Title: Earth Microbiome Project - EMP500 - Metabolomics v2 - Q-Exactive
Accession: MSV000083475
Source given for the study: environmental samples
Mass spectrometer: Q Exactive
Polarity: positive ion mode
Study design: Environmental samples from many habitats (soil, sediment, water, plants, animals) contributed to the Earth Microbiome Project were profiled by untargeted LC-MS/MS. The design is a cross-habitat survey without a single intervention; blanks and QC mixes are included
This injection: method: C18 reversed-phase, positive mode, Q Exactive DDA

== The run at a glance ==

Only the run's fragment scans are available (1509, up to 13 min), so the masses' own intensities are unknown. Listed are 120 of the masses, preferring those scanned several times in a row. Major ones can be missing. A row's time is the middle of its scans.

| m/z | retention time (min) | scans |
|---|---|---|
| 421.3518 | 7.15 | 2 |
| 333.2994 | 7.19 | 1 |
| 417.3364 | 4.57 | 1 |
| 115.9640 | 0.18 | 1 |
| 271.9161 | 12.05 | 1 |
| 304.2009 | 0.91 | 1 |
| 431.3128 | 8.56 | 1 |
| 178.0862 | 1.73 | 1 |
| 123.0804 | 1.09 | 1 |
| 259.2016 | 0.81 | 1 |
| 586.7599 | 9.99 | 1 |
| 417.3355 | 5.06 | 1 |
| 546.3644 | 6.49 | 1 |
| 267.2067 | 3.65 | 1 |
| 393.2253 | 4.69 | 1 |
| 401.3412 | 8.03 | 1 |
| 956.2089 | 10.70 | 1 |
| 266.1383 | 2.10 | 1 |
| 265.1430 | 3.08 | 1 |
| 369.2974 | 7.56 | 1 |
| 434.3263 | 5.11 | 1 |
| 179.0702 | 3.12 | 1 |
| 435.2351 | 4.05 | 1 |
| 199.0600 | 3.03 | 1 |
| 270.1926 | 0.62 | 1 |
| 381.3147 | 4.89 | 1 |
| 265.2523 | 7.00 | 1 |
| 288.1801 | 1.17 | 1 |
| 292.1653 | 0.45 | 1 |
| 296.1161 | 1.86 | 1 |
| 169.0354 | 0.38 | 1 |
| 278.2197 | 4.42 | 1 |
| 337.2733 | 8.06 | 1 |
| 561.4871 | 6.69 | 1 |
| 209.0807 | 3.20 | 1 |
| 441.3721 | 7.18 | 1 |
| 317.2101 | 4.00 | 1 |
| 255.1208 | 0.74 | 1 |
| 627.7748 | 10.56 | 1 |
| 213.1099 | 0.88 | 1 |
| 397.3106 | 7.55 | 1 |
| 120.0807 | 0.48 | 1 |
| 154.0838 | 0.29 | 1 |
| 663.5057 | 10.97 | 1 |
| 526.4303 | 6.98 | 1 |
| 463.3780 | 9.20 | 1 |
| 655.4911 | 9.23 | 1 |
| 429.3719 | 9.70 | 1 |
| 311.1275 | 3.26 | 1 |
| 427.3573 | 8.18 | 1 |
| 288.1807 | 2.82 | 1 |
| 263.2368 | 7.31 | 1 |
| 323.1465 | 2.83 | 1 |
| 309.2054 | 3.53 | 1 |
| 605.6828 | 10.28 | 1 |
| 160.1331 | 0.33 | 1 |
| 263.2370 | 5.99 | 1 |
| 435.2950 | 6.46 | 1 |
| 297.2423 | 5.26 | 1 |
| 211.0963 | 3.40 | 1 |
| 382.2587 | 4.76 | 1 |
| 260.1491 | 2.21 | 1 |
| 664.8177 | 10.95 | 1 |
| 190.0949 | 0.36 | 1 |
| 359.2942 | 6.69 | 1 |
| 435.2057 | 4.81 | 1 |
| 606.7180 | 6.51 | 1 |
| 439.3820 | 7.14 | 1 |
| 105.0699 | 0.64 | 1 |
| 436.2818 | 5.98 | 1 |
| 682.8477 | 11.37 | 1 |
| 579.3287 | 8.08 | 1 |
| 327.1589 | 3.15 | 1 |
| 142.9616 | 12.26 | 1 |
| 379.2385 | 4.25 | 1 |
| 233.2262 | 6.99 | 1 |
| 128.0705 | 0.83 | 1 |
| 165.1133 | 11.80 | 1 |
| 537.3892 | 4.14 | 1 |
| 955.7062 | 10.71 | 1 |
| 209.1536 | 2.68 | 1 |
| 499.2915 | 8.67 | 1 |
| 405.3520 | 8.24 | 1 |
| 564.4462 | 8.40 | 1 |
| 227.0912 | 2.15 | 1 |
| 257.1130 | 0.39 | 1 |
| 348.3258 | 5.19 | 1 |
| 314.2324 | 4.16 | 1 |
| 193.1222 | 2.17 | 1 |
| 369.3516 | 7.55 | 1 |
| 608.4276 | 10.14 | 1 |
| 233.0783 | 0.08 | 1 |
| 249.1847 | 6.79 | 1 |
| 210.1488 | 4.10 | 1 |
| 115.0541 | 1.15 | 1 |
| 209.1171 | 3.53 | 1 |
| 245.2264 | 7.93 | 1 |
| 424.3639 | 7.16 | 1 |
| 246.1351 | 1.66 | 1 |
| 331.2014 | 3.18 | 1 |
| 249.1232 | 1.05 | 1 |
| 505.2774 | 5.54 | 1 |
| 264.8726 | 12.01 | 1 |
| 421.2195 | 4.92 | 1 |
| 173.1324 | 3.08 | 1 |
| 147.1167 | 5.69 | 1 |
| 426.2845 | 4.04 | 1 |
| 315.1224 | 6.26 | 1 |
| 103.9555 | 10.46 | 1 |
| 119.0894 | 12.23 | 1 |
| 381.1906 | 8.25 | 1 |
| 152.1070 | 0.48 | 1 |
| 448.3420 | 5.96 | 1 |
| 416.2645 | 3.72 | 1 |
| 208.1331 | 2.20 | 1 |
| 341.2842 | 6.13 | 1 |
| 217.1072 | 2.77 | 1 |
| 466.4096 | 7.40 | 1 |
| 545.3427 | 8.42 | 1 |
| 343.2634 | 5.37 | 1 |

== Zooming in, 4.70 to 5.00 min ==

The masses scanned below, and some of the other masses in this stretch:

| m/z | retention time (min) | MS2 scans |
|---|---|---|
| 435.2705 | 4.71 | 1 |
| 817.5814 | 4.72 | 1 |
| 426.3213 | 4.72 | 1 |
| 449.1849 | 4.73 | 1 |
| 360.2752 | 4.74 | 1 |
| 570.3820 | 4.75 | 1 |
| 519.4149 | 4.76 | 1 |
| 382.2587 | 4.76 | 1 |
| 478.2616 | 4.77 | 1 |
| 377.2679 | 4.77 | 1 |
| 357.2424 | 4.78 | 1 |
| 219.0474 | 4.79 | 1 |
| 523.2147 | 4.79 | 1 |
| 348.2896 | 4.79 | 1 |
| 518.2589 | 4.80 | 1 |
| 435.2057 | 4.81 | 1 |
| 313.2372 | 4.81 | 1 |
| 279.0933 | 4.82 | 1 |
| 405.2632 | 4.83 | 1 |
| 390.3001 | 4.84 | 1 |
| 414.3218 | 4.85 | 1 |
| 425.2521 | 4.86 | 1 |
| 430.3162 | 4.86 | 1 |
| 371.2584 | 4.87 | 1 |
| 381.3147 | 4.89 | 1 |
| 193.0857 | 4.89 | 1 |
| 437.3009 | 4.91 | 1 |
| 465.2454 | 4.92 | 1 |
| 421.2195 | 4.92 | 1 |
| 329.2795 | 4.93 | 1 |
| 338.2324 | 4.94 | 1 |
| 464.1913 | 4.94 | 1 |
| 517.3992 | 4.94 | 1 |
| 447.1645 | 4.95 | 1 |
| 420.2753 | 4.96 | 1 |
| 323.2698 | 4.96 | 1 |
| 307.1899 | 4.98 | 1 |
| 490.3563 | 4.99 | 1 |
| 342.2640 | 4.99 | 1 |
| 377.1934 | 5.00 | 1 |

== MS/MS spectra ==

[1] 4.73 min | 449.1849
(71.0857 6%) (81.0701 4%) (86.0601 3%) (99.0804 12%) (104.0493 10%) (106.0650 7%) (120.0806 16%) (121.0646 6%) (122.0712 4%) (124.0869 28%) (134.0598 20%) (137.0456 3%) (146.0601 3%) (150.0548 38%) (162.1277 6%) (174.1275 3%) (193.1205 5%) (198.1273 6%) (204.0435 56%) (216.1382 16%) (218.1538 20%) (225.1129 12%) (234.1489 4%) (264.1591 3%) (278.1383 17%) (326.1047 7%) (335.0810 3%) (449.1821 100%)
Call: Candidate ion formulas, none certain: C21H29N4O5S+, score 0.65; C24H26ClN6O+, score 0.34. If right, neutral C21H28N4O5S, [M+H]+. Assuming C21H29N4O5S+: fragment formulas: 335.0810 C14H15N4O4S+, 326.1047 C15H20NO5S+, 278.1383 C15H20NO4+, 264.1591 C15H22NO3+, 234.1489 C14H20NO2+, 218.1538 C14H20NO+, 216.1382 C14H18NO+, 198.1273 C14H16N+, 174.1275 C12H16N+, 162.1277 C11H16N+, 150.0548 C8H8NO2+, 146.0601 C9H8NO+, 137.0456 C5H5N4O+, 134.0598 C8H8NO+, 124.0869 C6H10N3+, 122.0712 C6H8N3+, 121.0646 C8H9O+, 120.0806 C8H10N+, 106.0650 C7H8N+, 104.0493 C7H6N+, 99.0804 C6H11O+, 86.0601 C4H8NO+, 81.0701 C6H9+, 71.0857 C5H11+. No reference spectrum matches.

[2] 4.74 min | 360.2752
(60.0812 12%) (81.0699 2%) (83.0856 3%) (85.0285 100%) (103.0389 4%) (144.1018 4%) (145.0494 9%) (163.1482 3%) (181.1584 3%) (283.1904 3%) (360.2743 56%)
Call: Lipid: CAR 12:0;O (C19H37NO5, [M+H]+).
Peak assignments:
m/z 360.2743 precursor
m/z 145.0494 C6H9O4+
m/z 85.0285 C4H5O2+
m/z 60.0812 C3H10N+

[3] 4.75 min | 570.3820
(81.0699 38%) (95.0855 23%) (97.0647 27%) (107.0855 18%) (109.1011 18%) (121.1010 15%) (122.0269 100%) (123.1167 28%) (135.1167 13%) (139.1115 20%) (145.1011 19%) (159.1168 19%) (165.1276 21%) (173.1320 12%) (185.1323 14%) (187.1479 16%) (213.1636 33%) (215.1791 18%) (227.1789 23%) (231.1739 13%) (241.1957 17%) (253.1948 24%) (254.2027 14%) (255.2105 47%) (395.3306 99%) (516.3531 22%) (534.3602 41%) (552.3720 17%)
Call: Likely formula C31H55NO6S ([M+H]+, ion C31H56NO6S+). Confidence 0.81.
Peak assignments:
m/z 552.3720 C31H54NO5S+
m/z 534.3602 C31H52NO4S+
m/z 395.3306 C28H43O+
m/z 255.2105 C19H27+
m/z 254.2027 C19H26+•
m/z 253.1948 C19H25+
m/z 241.1957 C18H25+
m/z 231.1739 C16H23O+
m/z 227.1789 C17H23+
m/z 215.1791 C16H23+
m/z 213.1636 C16H21+
m/z 187.1479 C14H19+
m/z 185.1323 C14H17+
m/z 173.1320 C13H17+
m/z 165.1276 C11H17O+
m/z 159.1168 C12H15+
m/z 145.1011 C11H13+
m/z 139.1115 C9H15O+
m/z 135.1167 C10H15+
m/z 123.1167 C9H15+
m/z 122.0269 C3H8NO2S+
m/z 121.1010 C9H13+
m/z 109.1011 C8H13+
m/z 107.0855 C8H11+
m/z 97.0647 C6H9O+
m/z 95.0855 C7H11+
m/z 81.0699 C6H9+

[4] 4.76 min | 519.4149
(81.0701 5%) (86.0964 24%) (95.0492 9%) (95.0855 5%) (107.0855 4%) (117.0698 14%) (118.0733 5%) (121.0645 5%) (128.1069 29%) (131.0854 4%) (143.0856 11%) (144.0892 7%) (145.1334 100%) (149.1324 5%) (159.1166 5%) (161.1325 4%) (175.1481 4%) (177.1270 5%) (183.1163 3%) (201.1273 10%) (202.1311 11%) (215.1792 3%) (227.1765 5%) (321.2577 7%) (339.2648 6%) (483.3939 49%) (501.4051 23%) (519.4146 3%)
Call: Likely formula C31H54N2O4 ([M+H]+, ion C31H55N2O4+). Confidence 0.89. Class: Steroids and steroid derivatives.
Candidates for C31H54N2O4 [M+H]+, with the chance of each:
CC(=O)NCCCCCNC(=O)CCC(C)C1CCC2C3CCC4CC(O)CCC4(C)C3CC(O)C12C (in silico) 20%
CC(=O)NCCCCCNC(=O)CCC(C)C1CCC2C3CC(O)C4CC(O)CCC4(C)C3CCC12C (in silico) 4%
something else 76%
Peak assignments:
m/z 519.4146 precursor
m/z 501.4051 C31H53N2O3+
m/z 483.3939 C31H51N2O2+
m/z 339.2648 C19H35N2O3+
m/z 201.1273 C14H17O+
m/z 177.1270 C12H17O+
m/z 175.1481 C13H19+
m/z 161.1325 C12H17+
m/z 159.1166 C12H15+
m/z 149.1324 C11H17+
m/z 145.1334 C7H17N2O+
m/z 143.0856 C11H11+
m/z 131.0854 C10H11+
m/z 128.1069 C7H14NO+
m/z 121.0645 C8H9O+
m/z 117.0698 C9H9+
m/z 107.0855 C8H11+
m/z 95.0855 C7H11+
m/z 95.0492 C6H7O+
m/z 86.0964 C5H12N+
m/z 81.0701 C6H9+

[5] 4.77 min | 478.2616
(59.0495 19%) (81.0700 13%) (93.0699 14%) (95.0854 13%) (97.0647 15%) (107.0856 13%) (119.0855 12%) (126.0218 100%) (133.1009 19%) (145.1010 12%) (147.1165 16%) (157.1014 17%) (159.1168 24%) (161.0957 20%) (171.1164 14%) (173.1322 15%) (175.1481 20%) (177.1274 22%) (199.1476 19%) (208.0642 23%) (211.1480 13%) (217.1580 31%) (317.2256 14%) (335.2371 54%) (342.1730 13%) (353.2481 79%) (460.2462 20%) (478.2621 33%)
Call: Likely formula C26H39NO5S ([M+H]+, ion C26H40NO5S+). Confidence 0.88.
Candidates, with the chance of each:
CC(CCC(=O)NCCS(=O)(=O)O)C1CCC2C3C=CC4=CC(=O)CCC4(C)C3CCC12C as [M+H]+ (in silico) 17%
CC(CCC(=O)NCCS(=O)(=O)O)C1CCC2C3C(O)CC4=CC(=O)CCC4(C)C3CCC12C as [M+H-H2O]+ 6%
something else 77%
Peak assignments:
m/z 478.2621 precursor
m/z 353.2481 C24H33O2+
m/z 342.1730 C17H28NO4S+
m/z 335.2371 C24H31O+
m/z 317.2256 C24H29+
m/z 217.1580 C15H21O+
m/z 211.1480 C16H19+
m/z 208.0642 C7H14NO4S+
m/z 199.1476 C15H19+
m/z 177.1274 C12H17O+
m/z 175.1481 C13H19+
m/z 173.1322 C13H17+
m/z 171.1164 C13H15+
m/z 161.0957 C11H13O+
m/z 159.1168 C12H15+
m/z 157.1014 C12H13+
m/z 147.1165 C11H15+
m/z 145.1010 C11H13+
m/z 133.1009 C10H13+
m/z 126.0218 C2H8NO3S+
m/z 119.0855 C9H11+
m/z 107.0856 C8H11+
m/z 97.0647 C6H9O+
m/z 95.0854 C7H11+
m/z 93.0699 C7H9+
m/z 81.0700 C6H9+
m/z 59.0495 C3H7O+

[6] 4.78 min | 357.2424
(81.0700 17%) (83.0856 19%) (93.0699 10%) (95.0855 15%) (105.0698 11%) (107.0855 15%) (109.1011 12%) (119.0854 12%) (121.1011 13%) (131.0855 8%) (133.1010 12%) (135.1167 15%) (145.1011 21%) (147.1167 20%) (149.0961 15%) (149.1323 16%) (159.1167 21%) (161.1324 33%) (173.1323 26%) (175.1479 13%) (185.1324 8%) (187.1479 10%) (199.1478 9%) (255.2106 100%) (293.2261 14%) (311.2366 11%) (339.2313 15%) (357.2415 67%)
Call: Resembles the [M+H-2H2O]+ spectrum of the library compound (CC(C=CC(=O)O)C1CCC2C3C(O)CC4CC(O)CCC4(C)C3CCC12C, m/z 355.2632); the precursor differs by +O -CH2. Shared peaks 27, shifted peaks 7. That gives C23H33O3+. The link is tentative.
Peak assignments:
m/z 357.2415 precursor
m/z 339.2313 C23H31O2+
m/z 311.2366 C22H31O+
m/z 255.2106 C19H27+
m/z 199.1478 C15H19+
m/z 187.1479 C14H19+
m/z 185.1324 C14H17+
m/z 175.1479 C13H19+
m/z 173.1323 C13H17+
m/z 161.1324 C12H17+
m/z 159.1167 C12H15+
m/z 149.1323 C11H17+
m/z 149.0961 C10H13O+
m/z 147.1167 C11H15+
m/z 145.1011 C11H13+
m/z 135.1167 C10H15+
m/z 133.1010 C10H13+
m/z 131.0855 C10H11+
m/z 121.1011 C9H13+
m/z 119.0854 C9H11+
m/z 109.1011 C8H13+
m/z 107.0855 C8H11+
m/z 105.0698 C8H9+
m/z 95.0855 C7H11+

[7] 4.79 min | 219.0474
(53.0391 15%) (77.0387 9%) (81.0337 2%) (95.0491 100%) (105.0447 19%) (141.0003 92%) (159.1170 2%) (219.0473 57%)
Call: Likely Diphenylsulfone, O=S(=O)(c1ccccc1)c1ccccc1 (C12H10O2S, [M+H]+). Confidence 0.90. Class: Benzene and substituted derivatives.
Candidates for C12H10O2S [M+H]+, with the chance of each:
Diphenylsulfone, O=S(=O)(c1ccccc1)c1ccccc1 90%
something else 10%
Peak assignments:
m/z 219.0473 precursor
m/z 141.0003 C6H5O2S+
m/z 95.0491 C6H7O+
m/z 77.0387 C6H5+ phenyl
m/z 53.0391 C4H5+

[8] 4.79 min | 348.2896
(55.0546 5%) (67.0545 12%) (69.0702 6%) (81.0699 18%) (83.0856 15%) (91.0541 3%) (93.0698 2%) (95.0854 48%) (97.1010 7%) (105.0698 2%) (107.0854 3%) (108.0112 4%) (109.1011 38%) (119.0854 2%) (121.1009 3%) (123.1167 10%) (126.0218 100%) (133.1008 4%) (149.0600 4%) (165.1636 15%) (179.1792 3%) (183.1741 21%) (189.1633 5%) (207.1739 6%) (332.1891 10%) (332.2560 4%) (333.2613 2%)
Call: Best ion formula, uncertain: C22H38NO2+. Confidence 0.80.
Peak assignments:
m/z 207.1739 C14H23O+
m/z 189.1633 C14H21+
m/z 183.1741 C12H23O+
m/z 165.1636 C12H21+
m/z 149.0600 C9H9O2+
m/z 123.1167 C9H15+
m/z 109.1011 C8H13+
m/z 97.1010 C7H13+
m/z 95.0854 C7H11+
m/z 83.0856 C6H11+
m/z 81.0699 C6H9+
m/z 69.0702 C5H9+
m/z 67.0545 C5H7+
m/z 55.0546 C4H7+

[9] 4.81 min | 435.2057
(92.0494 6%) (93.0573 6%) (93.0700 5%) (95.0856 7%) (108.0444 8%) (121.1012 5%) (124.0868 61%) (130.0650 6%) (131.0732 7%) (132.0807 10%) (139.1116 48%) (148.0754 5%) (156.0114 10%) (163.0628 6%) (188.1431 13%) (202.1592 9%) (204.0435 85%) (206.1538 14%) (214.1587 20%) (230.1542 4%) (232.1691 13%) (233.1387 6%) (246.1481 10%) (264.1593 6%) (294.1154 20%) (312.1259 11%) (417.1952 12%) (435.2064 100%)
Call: Precursor loses H2O to 417.1952. Candidate ion formulas, none certain: C21H31N4O4S+, score 0.68. If right, neutral C21H30N4O4S, [M+H]+. Assuming C21H31N4O4S+: peaks explained: 417.1952 C21H29N4O3S+, 312.1259 C15H22NO4S+, 294.1154 C15H20NO3S+, 264.1593 C15H22NO3+, 246.1481 C15H20NO2+, 233.1387 C12H17N4O+, 232.1691 C15H22NO+, 230.1542 C15H20NO+, 214.1587 C15H20N+, 206.1538 C13H20NO+, 202.1592 C14H20N+, 188.1431 C13H18N+, 156.0114 C6H6NO2S+, 148.0754 C9H10NO+, 139.1116 C9H15O+, 132.0807 C9H10N+, 130.0650 C9H8N+, 124.0868 C6H10N3+, 121.1012 C9H13+, 108.0444 C6H6NO+, 95.0856 C7H11+, 93.0700 C7H9+, 92.0494 C6H6N+. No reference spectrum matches.

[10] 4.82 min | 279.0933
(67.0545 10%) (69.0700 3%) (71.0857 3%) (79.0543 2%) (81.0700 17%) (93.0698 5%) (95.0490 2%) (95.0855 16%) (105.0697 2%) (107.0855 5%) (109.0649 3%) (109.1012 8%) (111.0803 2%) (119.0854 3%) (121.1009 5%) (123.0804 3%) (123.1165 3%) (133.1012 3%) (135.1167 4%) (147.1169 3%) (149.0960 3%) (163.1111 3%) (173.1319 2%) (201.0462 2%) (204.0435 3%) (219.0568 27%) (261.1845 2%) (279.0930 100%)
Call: The ion is C18H16OP+.

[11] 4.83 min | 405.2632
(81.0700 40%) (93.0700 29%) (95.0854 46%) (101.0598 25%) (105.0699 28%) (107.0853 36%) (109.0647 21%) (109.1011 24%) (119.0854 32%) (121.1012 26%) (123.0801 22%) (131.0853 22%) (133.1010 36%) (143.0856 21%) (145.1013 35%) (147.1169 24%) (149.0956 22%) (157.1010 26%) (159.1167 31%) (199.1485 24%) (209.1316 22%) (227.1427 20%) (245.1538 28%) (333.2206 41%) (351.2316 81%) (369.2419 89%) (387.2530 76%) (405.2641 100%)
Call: Level 3: related to the [M+H-H2O]+ ion of cholic acid, CC(CCC(=O)O)C1CCC2C3C(O)CC4CC(O)CCC4(C)C3CC(O)C12C, with +O -H2 (+13.9793 Da). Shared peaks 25, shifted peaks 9. Ion formula C24H37O5+. Probably CH2 oxidized to a carbonyl; the site is not known. The link is tentative.
Peak assignments:
m/z 405.2641 precursor
m/z 387.2530 C24H35O4+
m/z 369.2419 C24H33O3+
m/z 351.2316 C24H31O2+
m/z 245.1538 C16H21O2+
m/z 227.1427 C16H19O+
m/z 199.1485 C15H19+
m/z 159.1167 C12H15+
m/z 157.1010 C12H13+
m/z 149.0956 C10H13O+
m/z 147.1169 C11H15+
m/z 145.1013 C11H13+
m/z 143.0856 C11H11+
m/z 133.1010 C10H13+
m/z 131.0853 C10H11+
m/z 123.0801 C8H11O+
m/z 121.1012 C9H13+
m/z 119.0854 C9H11+
m/z 109.1011 C8H13+
m/z 109.0647 C7H9O+
m/z 107.0853 C8H11+
m/z 105.0699 C8H9+
m/z 101.0598 C5H9O2+
m/z 95.0854 C7H11+
m/z 93.0700 C7H9+
m/z 81.0700 C6H9+

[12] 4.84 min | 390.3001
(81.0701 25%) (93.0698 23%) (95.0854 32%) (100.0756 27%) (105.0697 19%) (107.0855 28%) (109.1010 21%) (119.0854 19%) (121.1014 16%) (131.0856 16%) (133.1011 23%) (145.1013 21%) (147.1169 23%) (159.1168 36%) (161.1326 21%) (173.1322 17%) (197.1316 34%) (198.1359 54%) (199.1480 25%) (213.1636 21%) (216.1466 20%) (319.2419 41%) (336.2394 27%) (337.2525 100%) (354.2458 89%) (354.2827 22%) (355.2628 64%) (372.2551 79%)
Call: Best ion formula, uncertain: C24H40NO3+. Confidence 0.84.
Peak assignments:
m/z 355.2628 C24H35O2+
m/z 337.2525 C24H33O+
m/z 319.2419 C24H31+
m/z 213.1636 C16H21+
m/z 199.1480 C15H19+
m/z 197.1316 C15H17+
m/z 173.1322 C13H17+
m/z 161.1326 C12H17+
m/z 159.1168 C12H15+
m/z 147.1169 C11H15+
m/z 145.1013 C11H13+
m/z 133.1011 C10H13+
m/z 131.0856 C10H11+
m/z 121.1014 C9H13+
m/z 119.0854 C9H11+
m/z 109.1010 C8H13+
m/z 107.0855 C8H11+
m/z 105.0697 C8H9+
m/z 100.0756 C5H10NO+
m/z 95.0854 C7H11+
m/z 93.0698 C7H9+
m/z 81.0701 C6H9+

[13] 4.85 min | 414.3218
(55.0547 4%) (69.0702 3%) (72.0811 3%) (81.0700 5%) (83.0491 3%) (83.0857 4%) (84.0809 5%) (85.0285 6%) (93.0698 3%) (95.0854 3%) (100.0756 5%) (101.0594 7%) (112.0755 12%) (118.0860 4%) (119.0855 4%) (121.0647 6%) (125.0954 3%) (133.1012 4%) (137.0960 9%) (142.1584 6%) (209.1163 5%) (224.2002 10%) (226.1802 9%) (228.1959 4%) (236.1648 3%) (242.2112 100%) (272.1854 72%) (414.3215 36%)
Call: Best ion formula, uncertain: C23H44NO5+. A better scan would help confirm this. Confidence 0.83.
Peak assignments:
m/z 414.3215 precursor
m/z 272.1854 C14H26NO4+
m/z 242.2112 C14H28NO2+
m/z 228.1959 C13H26NO2+
m/z 226.1802 C13H24NO2+
m/z 224.2002 C14H26NO+
m/z 209.1163 C12H17O3+
m/z 142.1584 C9H20N+
m/z 137.0960 C9H13O+
m/z 133.1012 C10H13+
m/z 121.0647 C8H9O+
m/z 112.0755 C6H10NO+
m/z 101.0594 C5H9O2+
m/z 100.0756 C5H10NO+
m/z 85.0285 C4H5O2+
m/z 84.0809 C5H10N+
m/z 81.0700 C6H9+
m/z 55.0547 C4H7+

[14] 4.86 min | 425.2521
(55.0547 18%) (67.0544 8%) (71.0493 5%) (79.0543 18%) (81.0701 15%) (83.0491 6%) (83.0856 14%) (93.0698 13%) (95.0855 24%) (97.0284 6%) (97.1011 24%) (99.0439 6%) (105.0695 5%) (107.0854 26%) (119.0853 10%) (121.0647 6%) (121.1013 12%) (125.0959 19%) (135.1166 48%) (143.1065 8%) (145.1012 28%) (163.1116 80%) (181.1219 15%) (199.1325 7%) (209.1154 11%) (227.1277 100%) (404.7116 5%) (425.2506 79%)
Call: Likely formula C23H36O7 ([M+H]+, ion C23H37O7+). Confidence 0.76.
Peak assignments:
m/z 425.2506 precursor
m/z 227.1277 C12H19O4+
m/z 199.1325 C11H19O3+
m/z 181.1219 C11H17O2+
m/z 163.1116 C11H15O+
m/z 145.1012 C11H13+
m/z 143.1065 C8H15O2+
m/z 135.1166 C10H15+
m/z 125.0959 C8H13O+
m/z 121.1013 C9H13+
m/z 121.0647 C8H9O+
m/z 119.0853 C9H11+
m/z 107.0854 C8H11+
m/z 105.0695 C8H9+
m/z 99.0439 C5H7O2+
m/z 97.1011 C7H13+
m/z 97.0284 C5H5O2+
m/z 95.0855 C7H11+
m/z 93.0698 C7H9+
m/z 83.0856 C6H11+
m/z 83.0491 C5H7O+
m/z 81.0701 C6H9+
m/z 79.0543 C6H7+
m/z 71.0493 C4H7O+
m/z 67.0544 C5H7+
m/z 55.0547 C4H7+

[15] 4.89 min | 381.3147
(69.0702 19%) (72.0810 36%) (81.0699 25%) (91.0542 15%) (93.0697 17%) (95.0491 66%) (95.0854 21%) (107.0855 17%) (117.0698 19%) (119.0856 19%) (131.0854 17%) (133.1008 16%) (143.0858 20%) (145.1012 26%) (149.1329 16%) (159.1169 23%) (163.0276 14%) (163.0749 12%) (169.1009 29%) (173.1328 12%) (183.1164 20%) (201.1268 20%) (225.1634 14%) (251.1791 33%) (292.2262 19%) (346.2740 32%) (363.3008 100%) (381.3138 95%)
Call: Best ion formula, uncertain: C27H41O+. Confidence 0.87. Class: Steroids and steroid derivatives.
Candidates, with the chance of each:
Calcitriol, C=C1C(=CC=C2CCCC3(C)C2CCC3C(C)CCCC(C)(C)O)CC(O)CC1O as [M+H-2H2O]+ 35%
CC(CCCC(C)(C)O)C1CCC2C3=CC=C4CC(O)CC(O)C4(C)C3CCC21C as [M+H-2H2O]+ 10%
Tacalcitol, C=C1C(=CC=C2CCCC3(C)C2CCC3C(C)CCC(O)C(C)C)CC(O)CC1O as [M+H-2H2O]+ 8%
C=C(C)C=CCC(C)C1CCC2C3CC=C4CC(O)CCC4(C)C3=CCC12C as [M+H]+ 4%
CC(C)=CCCC(C)C1CCC2C3=CCC4CC(=O)C=CC4(C)C3CCC21C as [M+H]+ 3%
something else 40%
Peak assignments:
m/z 381.3138 precursor
m/z 251.1791 C19H23+
m/z 225.1634 C17H21+
m/z 201.1268 C14H17O+
m/z 183.1164 C14H15+
m/z 173.1328 C13H17+
m/z 169.1009 C13H13+
m/z 159.1169 C12H15+
m/z 149.1329 C11H17+
m/z 145.1012 C11H13+
m/z 143.0858 C11H11+
m/z 133.1008 C10H13+
m/z 131.0854 C10H11+
m/z 119.0856 C9H11+
m/z 117.0698 C9H9+
m/z 107.0855 C8H11+
m/z 95.0854 C7H11+
m/z 95.0491 C6H7O+
m/z 93.0697 C7H9+
m/z 91.0542 C7H7+
m/z 81.0699 C6H9+
m/z 69.0702 C5H9+

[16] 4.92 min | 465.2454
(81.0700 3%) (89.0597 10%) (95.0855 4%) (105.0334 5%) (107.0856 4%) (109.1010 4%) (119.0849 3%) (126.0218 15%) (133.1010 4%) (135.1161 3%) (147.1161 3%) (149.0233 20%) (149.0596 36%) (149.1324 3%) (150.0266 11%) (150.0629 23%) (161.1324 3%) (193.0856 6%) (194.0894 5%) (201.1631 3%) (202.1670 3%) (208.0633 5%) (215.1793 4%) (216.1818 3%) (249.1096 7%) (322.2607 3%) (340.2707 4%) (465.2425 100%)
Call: Fragments with one fitting formula: 161.1324 C12H17+, 149.1324 C11H17+, 133.1010 C10H13+, 109.1010 C8H13+, 107.0856 C8H11+, 95.0855 C7H11+, 89.0597 C4H9O2+, 81.0700 C6H9+. No confident formula. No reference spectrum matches.

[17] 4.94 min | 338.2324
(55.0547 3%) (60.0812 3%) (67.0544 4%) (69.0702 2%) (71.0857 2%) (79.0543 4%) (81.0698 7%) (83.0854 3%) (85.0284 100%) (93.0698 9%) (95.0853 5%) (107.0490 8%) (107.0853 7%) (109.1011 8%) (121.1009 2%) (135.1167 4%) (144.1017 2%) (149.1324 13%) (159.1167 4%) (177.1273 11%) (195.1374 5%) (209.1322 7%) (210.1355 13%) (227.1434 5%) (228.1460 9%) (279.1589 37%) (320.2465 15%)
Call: CAR 12:3, C19H31NO4, [M+H]+; acylcarnitine by its class-specific fragments. The chain is known only by its carbons and double bonds.
Peak assignments:
m/z 279.1589 C16H23O4+
m/z 227.1434 C16H19O+
m/z 209.1322 C16H17+
m/z 195.1374 C12H19O2+
m/z 177.1273 C12H17O+
m/z 159.1167 C12H15+
m/z 149.1324 C11H17+
m/z 135.1167 C10H15+
m/z 109.1011 C8H13+
m/z 107.0853 C8H11+
m/z 107.0490 C7H7O+
m/z 95.0853 C7H11+
m/z 93.0698 C7H9+
m/z 85.0284 C4H5O2+
m/z 81.0698 C6H9+
m/z 67.0544 C5H7+

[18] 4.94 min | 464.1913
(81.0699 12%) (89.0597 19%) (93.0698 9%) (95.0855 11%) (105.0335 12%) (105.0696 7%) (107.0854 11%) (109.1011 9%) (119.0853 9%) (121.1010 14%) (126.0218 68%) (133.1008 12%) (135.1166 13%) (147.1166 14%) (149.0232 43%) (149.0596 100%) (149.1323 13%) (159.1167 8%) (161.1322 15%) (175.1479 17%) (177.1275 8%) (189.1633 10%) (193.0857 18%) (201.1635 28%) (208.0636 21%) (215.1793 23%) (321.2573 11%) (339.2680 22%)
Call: Likely formula C23H26O9 ([M+NH4]+, ion C23H30NO9+). A better scan would help confirm this. Confidence 0.72.
Peak assignments:
m/z 215.1793 C16H23+
m/z 201.1635 C15H21+
m/z 193.0857 C11H13O3+
m/z 189.1633 C14H21+
m/z 177.1275 C12H17O+
m/z 175.1479 C13H19+
m/z 161.1322 C12H17+
m/z 159.1167 C12H15+
m/z 149.1323 C11H17+
m/z 149.0596 C9H9O2+
m/z 149.0232 C8H5O3+
m/z 147.1166 C11H15+
m/z 135.1166 C10H15+
m/z 133.1008 C10H13+
m/z 121.1010 C9H13+
m/z 119.0853 C9H11+
m/z 109.1011 C8H13+
m/z 107.0854 C8H11+
m/z 105.0696 C8H9+
m/z 105.0335 C7H5O+
m/z 95.0855 C7H11+
m/z 93.0698 C7H9+
m/z 89.0597 C4H9O2+
m/z 81.0699 C6H9+

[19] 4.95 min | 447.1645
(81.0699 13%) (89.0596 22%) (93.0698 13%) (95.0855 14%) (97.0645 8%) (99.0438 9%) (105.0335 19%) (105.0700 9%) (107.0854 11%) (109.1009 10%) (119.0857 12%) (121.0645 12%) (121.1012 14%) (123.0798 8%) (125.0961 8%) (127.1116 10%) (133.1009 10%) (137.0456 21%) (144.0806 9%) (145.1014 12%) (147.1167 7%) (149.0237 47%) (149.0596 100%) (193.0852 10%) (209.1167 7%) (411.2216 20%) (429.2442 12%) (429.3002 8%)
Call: Comes out with scan 18, and the two masses fit one molecule, C23H26O9, as [M+NH4]+ there and [M+H]+ here. The ion is then C23H27O9+.
Peak assignments:
m/z 209.1167 C12H17O3+
m/z 193.0852 C11H13O3+
m/z 149.0596 C9H9O2+
m/z 149.0237 C8H5O3+
m/z 147.1167 C11H15+
m/z 145.1014 C11H13+
m/z 133.1009 C10H13+
m/z 127.1116 C8H15O+
m/z 125.0961 C8H13O+
m/z 123.0798 C8H11O+
m/z 121.1012 C9H13+
m/z 121.0645 C8H9O+
m/z 119.0857 C9H11+
m/z 109.1009 C8H13+
m/z 107.0854 C8H11+
m/z 105.0700 C8H9+
m/z 105.0335 C7H5O+
m/z 99.0438 C5H7O2+
m/z 97.0645 C6H9O+
m/z 95.0855 C7H11+
m/z 93.0698 C7H9+
m/z 89.0596 C4H9O2+
m/z 81.0699 C6H9+

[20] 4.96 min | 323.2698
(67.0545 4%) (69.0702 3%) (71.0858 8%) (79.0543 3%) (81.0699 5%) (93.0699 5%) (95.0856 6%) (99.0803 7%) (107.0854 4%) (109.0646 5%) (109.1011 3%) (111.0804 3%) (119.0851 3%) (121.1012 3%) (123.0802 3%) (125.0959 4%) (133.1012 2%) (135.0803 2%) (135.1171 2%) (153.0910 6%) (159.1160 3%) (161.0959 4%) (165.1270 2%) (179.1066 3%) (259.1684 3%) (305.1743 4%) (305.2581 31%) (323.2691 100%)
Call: Precursor loses H2O to 305.2581. Candidate ion formulas, none certain: C19H35N2O2+, score 0.86. If right, neutral C19H34N2O2, [M+H]+. Assuming C19H35N2O2+: peaks explained: 305.2581 C19H33N2O+, 179.1066 C11H15O2+, 165.1270 C11H17O+, 161.0959 C11H13O+, 159.1160 C12H15+, 153.0910 C9H13O2+, 135.1171 C10H15+, 135.0803 C9H11O+, 133.1012 C10H13+, 125.0959 C8H13O+, 123.0802 C8H11O+, 121.1012 C9H13+, 119.0851 C9H11+, 111.0804 C7H11O+, 109.1011 C8H13+, 109.0646 C7H9O+, 107.0854 C8H11+, 99.0803 C6H11O+, 95.0856 C7H11+, 93.0699 C7H9+, 81.0699 C6H9+, 79.0543 C6H7+, 71.0858 C5H11+, 69.0702 C5H9+, 67.0545 C5H7+. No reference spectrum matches.

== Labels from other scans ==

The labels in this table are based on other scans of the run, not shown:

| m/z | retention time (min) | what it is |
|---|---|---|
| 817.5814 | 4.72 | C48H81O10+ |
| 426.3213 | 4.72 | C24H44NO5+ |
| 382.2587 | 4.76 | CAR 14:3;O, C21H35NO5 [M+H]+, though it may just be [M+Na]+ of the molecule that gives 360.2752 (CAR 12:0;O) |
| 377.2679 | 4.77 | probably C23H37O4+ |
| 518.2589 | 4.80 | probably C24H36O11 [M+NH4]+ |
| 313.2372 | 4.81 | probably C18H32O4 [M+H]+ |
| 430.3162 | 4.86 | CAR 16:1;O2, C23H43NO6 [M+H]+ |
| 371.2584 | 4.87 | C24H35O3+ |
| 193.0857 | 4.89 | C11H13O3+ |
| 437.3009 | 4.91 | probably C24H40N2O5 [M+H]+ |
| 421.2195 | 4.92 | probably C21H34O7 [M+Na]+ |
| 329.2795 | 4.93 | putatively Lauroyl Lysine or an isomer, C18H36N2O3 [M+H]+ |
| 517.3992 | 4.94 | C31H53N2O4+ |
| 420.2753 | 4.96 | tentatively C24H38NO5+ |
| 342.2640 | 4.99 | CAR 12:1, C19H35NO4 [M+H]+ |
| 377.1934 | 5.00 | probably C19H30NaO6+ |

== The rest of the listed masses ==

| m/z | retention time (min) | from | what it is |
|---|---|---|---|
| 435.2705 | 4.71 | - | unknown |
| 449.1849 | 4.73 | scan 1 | unknown |
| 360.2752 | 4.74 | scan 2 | CAR 12:0;O, C19H37NO5 [M+H]+ |
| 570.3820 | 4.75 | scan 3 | probably C31H55NO6S [M+H]+ |
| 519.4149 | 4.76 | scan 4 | probably C31H54N2O4 [M+H]+ |
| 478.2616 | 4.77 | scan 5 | probably C26H39NO5S [M+H]+ |
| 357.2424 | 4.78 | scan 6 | C23H33O3+ |
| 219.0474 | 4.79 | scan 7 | likely Diphenylsulfone, C12H10O2S [M+H]+, usually a lab contaminant |
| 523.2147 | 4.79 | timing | probably [M+Na]+ of the molecule that gives 518.2589 (C24H36O11) |
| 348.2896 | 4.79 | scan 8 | tentatively C22H38NO2+ |
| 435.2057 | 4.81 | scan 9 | unknown |
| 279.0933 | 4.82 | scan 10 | probably C18H16OP+ |
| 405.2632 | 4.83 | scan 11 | C24H37O5+ |
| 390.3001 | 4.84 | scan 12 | tentatively C24H40NO3+ |
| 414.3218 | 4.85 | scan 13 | tentatively C23H44NO5+ |
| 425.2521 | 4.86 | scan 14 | probably C23H36O7 [M+H]+ |
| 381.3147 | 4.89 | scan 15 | tentatively C27H41O+ |
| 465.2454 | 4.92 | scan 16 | unknown |
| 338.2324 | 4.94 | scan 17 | CAR 12:3, C19H31NO4 [M+H]+ |
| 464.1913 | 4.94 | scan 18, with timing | probably [M+NH4]+ of the molecule that gives 447.1645 (C23H26O9) |
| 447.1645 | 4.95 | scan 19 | probably C23H26O9 [M+H]+ |
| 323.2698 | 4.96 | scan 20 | unknown |
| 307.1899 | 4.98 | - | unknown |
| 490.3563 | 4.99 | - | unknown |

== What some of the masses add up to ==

- At 4.80 min, 2 masses probably come from one molecule, C24H36O11: 518.2589 [M+NH4]+ and 523.2147 [M+Na]+.
- At 4.95 min, 2 masses probably come from one molecule, C23H26O9: 447.1645 [M+H]+ and 464.1913 [M+NH4]+.